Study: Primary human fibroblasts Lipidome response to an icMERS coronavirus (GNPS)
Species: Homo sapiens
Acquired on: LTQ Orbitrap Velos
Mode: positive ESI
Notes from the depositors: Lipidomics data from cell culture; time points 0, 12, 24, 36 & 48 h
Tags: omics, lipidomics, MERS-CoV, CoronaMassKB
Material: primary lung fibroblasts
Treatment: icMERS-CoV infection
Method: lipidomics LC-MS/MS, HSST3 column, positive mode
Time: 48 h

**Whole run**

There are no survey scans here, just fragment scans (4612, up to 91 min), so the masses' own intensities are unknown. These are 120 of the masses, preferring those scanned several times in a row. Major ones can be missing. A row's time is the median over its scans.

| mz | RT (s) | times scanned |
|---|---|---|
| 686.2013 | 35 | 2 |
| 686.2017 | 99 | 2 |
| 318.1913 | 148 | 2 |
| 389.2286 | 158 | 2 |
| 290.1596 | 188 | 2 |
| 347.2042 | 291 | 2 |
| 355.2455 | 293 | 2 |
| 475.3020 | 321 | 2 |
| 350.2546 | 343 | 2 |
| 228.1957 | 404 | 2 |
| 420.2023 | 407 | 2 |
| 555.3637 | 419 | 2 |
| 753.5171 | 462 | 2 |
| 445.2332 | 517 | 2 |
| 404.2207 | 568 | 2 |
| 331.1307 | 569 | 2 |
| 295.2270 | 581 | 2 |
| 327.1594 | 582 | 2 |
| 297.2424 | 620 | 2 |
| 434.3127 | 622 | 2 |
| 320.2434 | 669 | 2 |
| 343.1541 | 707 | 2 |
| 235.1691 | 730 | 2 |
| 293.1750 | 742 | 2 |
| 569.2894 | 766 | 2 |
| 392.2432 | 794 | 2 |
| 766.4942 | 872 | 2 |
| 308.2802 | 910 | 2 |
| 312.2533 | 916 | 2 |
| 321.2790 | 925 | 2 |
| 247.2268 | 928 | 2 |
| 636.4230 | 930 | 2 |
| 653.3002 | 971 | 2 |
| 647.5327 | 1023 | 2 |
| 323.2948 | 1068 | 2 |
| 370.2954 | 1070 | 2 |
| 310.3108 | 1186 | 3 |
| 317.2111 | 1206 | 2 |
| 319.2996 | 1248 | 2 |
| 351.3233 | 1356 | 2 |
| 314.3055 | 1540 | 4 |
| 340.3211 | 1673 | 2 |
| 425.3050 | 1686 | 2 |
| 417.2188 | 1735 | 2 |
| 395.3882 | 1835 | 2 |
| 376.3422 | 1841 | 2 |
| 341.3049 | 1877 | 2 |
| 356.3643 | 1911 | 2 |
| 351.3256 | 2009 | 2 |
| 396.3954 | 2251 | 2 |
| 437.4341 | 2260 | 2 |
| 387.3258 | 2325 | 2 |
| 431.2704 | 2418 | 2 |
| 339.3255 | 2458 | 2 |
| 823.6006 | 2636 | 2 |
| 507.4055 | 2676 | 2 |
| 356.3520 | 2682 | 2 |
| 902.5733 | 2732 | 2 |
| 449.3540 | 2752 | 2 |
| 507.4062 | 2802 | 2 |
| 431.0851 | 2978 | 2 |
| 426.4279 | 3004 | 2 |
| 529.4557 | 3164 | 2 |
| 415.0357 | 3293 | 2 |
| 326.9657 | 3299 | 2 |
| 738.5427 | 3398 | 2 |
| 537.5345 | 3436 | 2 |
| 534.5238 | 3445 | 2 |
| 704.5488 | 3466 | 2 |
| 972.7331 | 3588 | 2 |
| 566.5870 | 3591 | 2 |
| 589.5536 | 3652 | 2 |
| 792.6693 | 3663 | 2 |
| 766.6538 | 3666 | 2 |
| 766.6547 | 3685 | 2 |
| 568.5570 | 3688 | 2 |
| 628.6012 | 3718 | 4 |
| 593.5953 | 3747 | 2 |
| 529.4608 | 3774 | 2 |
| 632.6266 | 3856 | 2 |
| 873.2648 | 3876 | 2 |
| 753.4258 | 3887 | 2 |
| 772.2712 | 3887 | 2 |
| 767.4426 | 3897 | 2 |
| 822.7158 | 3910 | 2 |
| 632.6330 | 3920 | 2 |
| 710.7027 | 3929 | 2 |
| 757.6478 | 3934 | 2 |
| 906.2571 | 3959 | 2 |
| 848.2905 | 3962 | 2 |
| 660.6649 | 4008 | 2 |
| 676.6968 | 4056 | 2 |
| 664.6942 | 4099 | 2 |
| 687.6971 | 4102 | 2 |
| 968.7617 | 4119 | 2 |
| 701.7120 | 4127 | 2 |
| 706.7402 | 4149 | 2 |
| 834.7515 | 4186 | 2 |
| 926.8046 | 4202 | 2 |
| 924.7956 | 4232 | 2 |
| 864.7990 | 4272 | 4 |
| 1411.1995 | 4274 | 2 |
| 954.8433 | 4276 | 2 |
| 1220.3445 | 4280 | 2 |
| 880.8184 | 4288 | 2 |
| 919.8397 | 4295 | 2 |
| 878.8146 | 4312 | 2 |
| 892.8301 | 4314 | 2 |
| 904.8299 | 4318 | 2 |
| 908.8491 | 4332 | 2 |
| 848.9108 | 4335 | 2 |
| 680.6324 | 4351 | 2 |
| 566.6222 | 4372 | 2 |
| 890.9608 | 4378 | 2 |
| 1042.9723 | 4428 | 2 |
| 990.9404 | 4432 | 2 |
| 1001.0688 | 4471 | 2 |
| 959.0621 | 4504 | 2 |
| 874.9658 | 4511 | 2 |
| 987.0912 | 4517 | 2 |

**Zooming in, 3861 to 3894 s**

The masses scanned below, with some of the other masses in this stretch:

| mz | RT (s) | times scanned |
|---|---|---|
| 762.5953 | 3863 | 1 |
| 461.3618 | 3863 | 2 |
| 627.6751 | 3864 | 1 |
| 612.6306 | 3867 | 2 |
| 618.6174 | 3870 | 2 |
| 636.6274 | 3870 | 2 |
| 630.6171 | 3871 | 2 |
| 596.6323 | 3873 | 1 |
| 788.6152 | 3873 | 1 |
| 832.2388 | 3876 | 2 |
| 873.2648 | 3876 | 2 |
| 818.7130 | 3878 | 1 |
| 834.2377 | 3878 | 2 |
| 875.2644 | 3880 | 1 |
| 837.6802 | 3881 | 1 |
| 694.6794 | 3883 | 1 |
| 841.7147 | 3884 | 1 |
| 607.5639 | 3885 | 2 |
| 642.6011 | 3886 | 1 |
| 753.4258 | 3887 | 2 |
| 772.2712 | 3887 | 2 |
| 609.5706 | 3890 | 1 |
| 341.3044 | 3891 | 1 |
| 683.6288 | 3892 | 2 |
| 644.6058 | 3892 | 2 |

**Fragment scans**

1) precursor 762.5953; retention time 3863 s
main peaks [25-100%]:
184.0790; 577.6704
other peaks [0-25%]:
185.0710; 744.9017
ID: Tentative composition C42H85NO8P+. This scan alone may not settle the call. Some main peaks are unassigned, so the spectrum may be mixed.

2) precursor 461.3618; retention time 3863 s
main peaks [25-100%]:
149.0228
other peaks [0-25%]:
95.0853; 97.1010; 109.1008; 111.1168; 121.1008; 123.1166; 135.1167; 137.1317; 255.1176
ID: Fragments: 149.0228 C8H5O3+, 109.1008 C8H13+. C29H49O4+; most likely C29H48O4 as [M+H]+. No structure assigned. Likely class: Benzene and substituted derivatives.
Structure candidates for C29H48O4 [M+H]+, most likely first: 1-O-decyl 2-O-undecyl benzene-1,2-dicarboxylate, CCCCCCCCCCCOC(=O)c1ccccc1C(=O)OCCCCCCCCCC, p=19%; 2-henicosoxycarbonylbenzoic acid, CCCCCCCCCCCCCCCCCCCCCOC(=O)c1ccccc1C(=O)O, p=7%; 1-O-decyl 2-O-(9-methyldecyl) benzene-1,2-dicarboxylate, CCCCCCCCCCOC(=O)c1ccccc1C(=O)OCCCCCCCCC(C)C, p=3%; none of these, p=71%

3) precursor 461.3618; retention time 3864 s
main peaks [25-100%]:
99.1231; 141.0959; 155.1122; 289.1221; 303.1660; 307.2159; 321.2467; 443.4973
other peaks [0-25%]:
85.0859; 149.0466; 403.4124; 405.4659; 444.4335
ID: Composition C29H49O4+; not identified further. This scan alone may not settle the call. Some main peaks are unassigned, so the spectrum may be mixed.

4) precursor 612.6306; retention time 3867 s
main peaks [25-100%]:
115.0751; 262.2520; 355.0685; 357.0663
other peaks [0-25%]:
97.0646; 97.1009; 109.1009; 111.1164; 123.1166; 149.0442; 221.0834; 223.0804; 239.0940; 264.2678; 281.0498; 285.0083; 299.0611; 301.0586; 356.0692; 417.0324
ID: Small ions: 123.1166 C9H15+, 109.1009 C8H13+, 97.1009 C7H13+. No confident formula. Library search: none.

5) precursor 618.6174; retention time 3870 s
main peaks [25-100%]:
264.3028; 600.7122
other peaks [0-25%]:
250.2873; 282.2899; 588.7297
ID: Composition C41H80NO2+; not identified further. This scan alone may not settle the call. Some main peaks are unassigned, so the spectrum may be mixed.

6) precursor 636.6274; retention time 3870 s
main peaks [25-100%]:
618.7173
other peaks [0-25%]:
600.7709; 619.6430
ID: Tentative composition C41H82NO3+. Some main peaks are unassigned, so the spectrum may be mixed.

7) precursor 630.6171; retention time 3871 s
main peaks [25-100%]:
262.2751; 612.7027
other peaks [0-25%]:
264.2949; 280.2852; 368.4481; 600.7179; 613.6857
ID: Composition C42H80NO2+; not identified further. This scan alone may not settle the call. Some main peaks are unassigned, so the spectrum may be mixed.

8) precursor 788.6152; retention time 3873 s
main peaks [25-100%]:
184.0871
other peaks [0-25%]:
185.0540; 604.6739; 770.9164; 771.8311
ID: A weak lead: PC 36:1, C44H86NO8P, [M+H]+.

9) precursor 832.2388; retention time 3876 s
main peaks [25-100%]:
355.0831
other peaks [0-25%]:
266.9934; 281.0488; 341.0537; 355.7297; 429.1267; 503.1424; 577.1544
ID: Reads as siloxane background ion. This scan alone may not settle the call.

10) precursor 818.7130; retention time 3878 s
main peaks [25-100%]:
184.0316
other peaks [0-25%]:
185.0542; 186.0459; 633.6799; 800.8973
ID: Tentative composition C46H97N3O6P+. This scan alone may not settle the call.

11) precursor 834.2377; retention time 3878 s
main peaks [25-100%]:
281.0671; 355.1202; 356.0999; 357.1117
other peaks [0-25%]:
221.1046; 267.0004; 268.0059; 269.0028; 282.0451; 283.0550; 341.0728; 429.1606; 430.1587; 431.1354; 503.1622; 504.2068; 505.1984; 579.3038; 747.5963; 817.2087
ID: Neutral losses: NH3 to 817.2087. Tentative composition C38H44NO20+. This scan alone may not settle the call.

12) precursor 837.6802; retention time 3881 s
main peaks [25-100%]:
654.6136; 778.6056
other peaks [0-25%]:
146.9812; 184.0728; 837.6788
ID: Neutral losses: C3H9N to 778.6056. Fragments: 778.6056 C44H86NNaO6P+, 146.9812 C2H5NaO4P+. Probably SM 42:1;O2, C47H95N2O6P, as [M+Na]+.

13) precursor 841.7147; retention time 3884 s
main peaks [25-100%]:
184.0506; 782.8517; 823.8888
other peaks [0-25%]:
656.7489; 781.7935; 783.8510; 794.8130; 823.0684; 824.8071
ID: Tentative composition C49H98N2O6P+. This scan alone may not settle the call.

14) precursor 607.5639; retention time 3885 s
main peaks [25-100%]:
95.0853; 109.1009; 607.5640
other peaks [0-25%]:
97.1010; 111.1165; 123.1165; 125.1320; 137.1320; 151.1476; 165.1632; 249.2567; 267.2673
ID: Peaks explained: 109.1009 C8H13+, 97.1010 C7H13+, 95.0853 C7H11+. Composition C39H75O4+; not identified further. Likely class: Glycerolipids.

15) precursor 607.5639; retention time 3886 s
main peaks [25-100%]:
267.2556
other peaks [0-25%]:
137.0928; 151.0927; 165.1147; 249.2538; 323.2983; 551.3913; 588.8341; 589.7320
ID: Composition C39H75O4+; not identified further. This scan alone may not settle the call.

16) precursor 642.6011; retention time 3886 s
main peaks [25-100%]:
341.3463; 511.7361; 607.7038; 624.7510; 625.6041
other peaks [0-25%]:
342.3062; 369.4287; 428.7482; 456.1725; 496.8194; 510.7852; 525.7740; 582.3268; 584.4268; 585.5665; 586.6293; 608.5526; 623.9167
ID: Tentative composition C39H80NO5+. Some main peaks are unassigned, so the spectrum may be mixed.

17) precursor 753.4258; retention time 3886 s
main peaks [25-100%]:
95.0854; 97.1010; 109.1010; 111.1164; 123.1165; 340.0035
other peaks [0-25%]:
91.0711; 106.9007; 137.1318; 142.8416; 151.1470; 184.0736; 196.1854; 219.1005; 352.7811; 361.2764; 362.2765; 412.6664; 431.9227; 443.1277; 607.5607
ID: Small ions: 123.1165 C9H15+, 111.1164 C8H15+, 109.1010 C8H13+, 97.1010 C7H13+, 95.0854 C7H11+. No confident formula. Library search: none.

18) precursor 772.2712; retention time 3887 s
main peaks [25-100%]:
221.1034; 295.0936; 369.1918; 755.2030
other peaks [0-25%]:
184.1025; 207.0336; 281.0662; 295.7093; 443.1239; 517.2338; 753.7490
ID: Reads as siloxane background ion. This scan alone may not settle the call.

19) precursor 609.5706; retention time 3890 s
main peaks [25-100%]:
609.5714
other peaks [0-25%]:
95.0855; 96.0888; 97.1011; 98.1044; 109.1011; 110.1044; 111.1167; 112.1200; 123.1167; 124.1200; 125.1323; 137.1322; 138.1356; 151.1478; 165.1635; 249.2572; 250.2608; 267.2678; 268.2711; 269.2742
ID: Tentative composition C39H75O4+.

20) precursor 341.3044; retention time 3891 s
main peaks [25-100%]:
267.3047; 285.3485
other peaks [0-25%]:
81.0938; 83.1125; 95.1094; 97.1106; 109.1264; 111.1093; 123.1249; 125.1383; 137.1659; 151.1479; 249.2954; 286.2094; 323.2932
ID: Neutral losses: C2H2O3 to 267.3047. Fragment formulas: 323.2932 C21H39O2+, 267.3047 C19H39+, 151.1479 C11H19+. Tentative composition C21H41O3+.

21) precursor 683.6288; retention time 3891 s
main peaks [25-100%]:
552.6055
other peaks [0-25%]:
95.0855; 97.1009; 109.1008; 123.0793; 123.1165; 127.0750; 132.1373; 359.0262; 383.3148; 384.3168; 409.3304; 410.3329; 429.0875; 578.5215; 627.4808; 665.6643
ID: Fragment formulas: 552.6055 C37H78NO+, 383.3148 C23H43O4+, 132.1373 C7H18NO+, 127.0750 C7H11O2+, 109.1008 C8H13+, 95.0855 C7H11+. Tentative composition C41H83N2O5+.

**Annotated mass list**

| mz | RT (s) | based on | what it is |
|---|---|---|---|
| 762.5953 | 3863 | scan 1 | tentatively C42H85NO8P+ (the spectrum may be mixed) |
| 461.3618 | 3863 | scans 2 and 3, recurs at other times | probably C29H48O4 [M+H]+ (perhaps background, or a peak's tail) |
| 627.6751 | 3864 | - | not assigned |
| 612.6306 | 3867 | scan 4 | not assigned |
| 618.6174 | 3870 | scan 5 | probably C41H80NO2+ (the spectrum may be mixed) |
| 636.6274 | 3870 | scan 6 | tentatively C41H82NO3+ (the spectrum may be mixed) |
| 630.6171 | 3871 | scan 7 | probably C42H80NO2+ (the spectrum may be mixed) |
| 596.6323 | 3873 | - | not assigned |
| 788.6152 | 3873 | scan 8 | tentatively PC 36:1, C44H86NO8P [M+H]+ |
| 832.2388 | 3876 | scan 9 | probably a siloxane background ion |
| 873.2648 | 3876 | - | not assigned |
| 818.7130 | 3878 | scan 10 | tentatively C46H97N3O6P+ |
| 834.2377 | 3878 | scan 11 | tentatively C38H44NO20+ |
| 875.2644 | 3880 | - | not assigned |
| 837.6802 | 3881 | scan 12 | likely SM 42:1;O2, C47H95N2O6P [M+Na]+ |
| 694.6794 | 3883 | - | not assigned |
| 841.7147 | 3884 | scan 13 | tentatively C49H98N2O6P+ |
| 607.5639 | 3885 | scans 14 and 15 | C39H75O4+ |
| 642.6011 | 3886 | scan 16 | tentatively C39H80NO5+ (the spectrum may be mixed) |
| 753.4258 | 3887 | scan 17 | not assigned |
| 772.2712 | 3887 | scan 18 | probably a siloxane background ion |
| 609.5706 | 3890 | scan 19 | perhaps an isotope peak of C39H75O4+ |
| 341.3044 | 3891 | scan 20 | tentatively C21H41O3+ |
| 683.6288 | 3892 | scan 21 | tentatively C41H83N2O5+ |
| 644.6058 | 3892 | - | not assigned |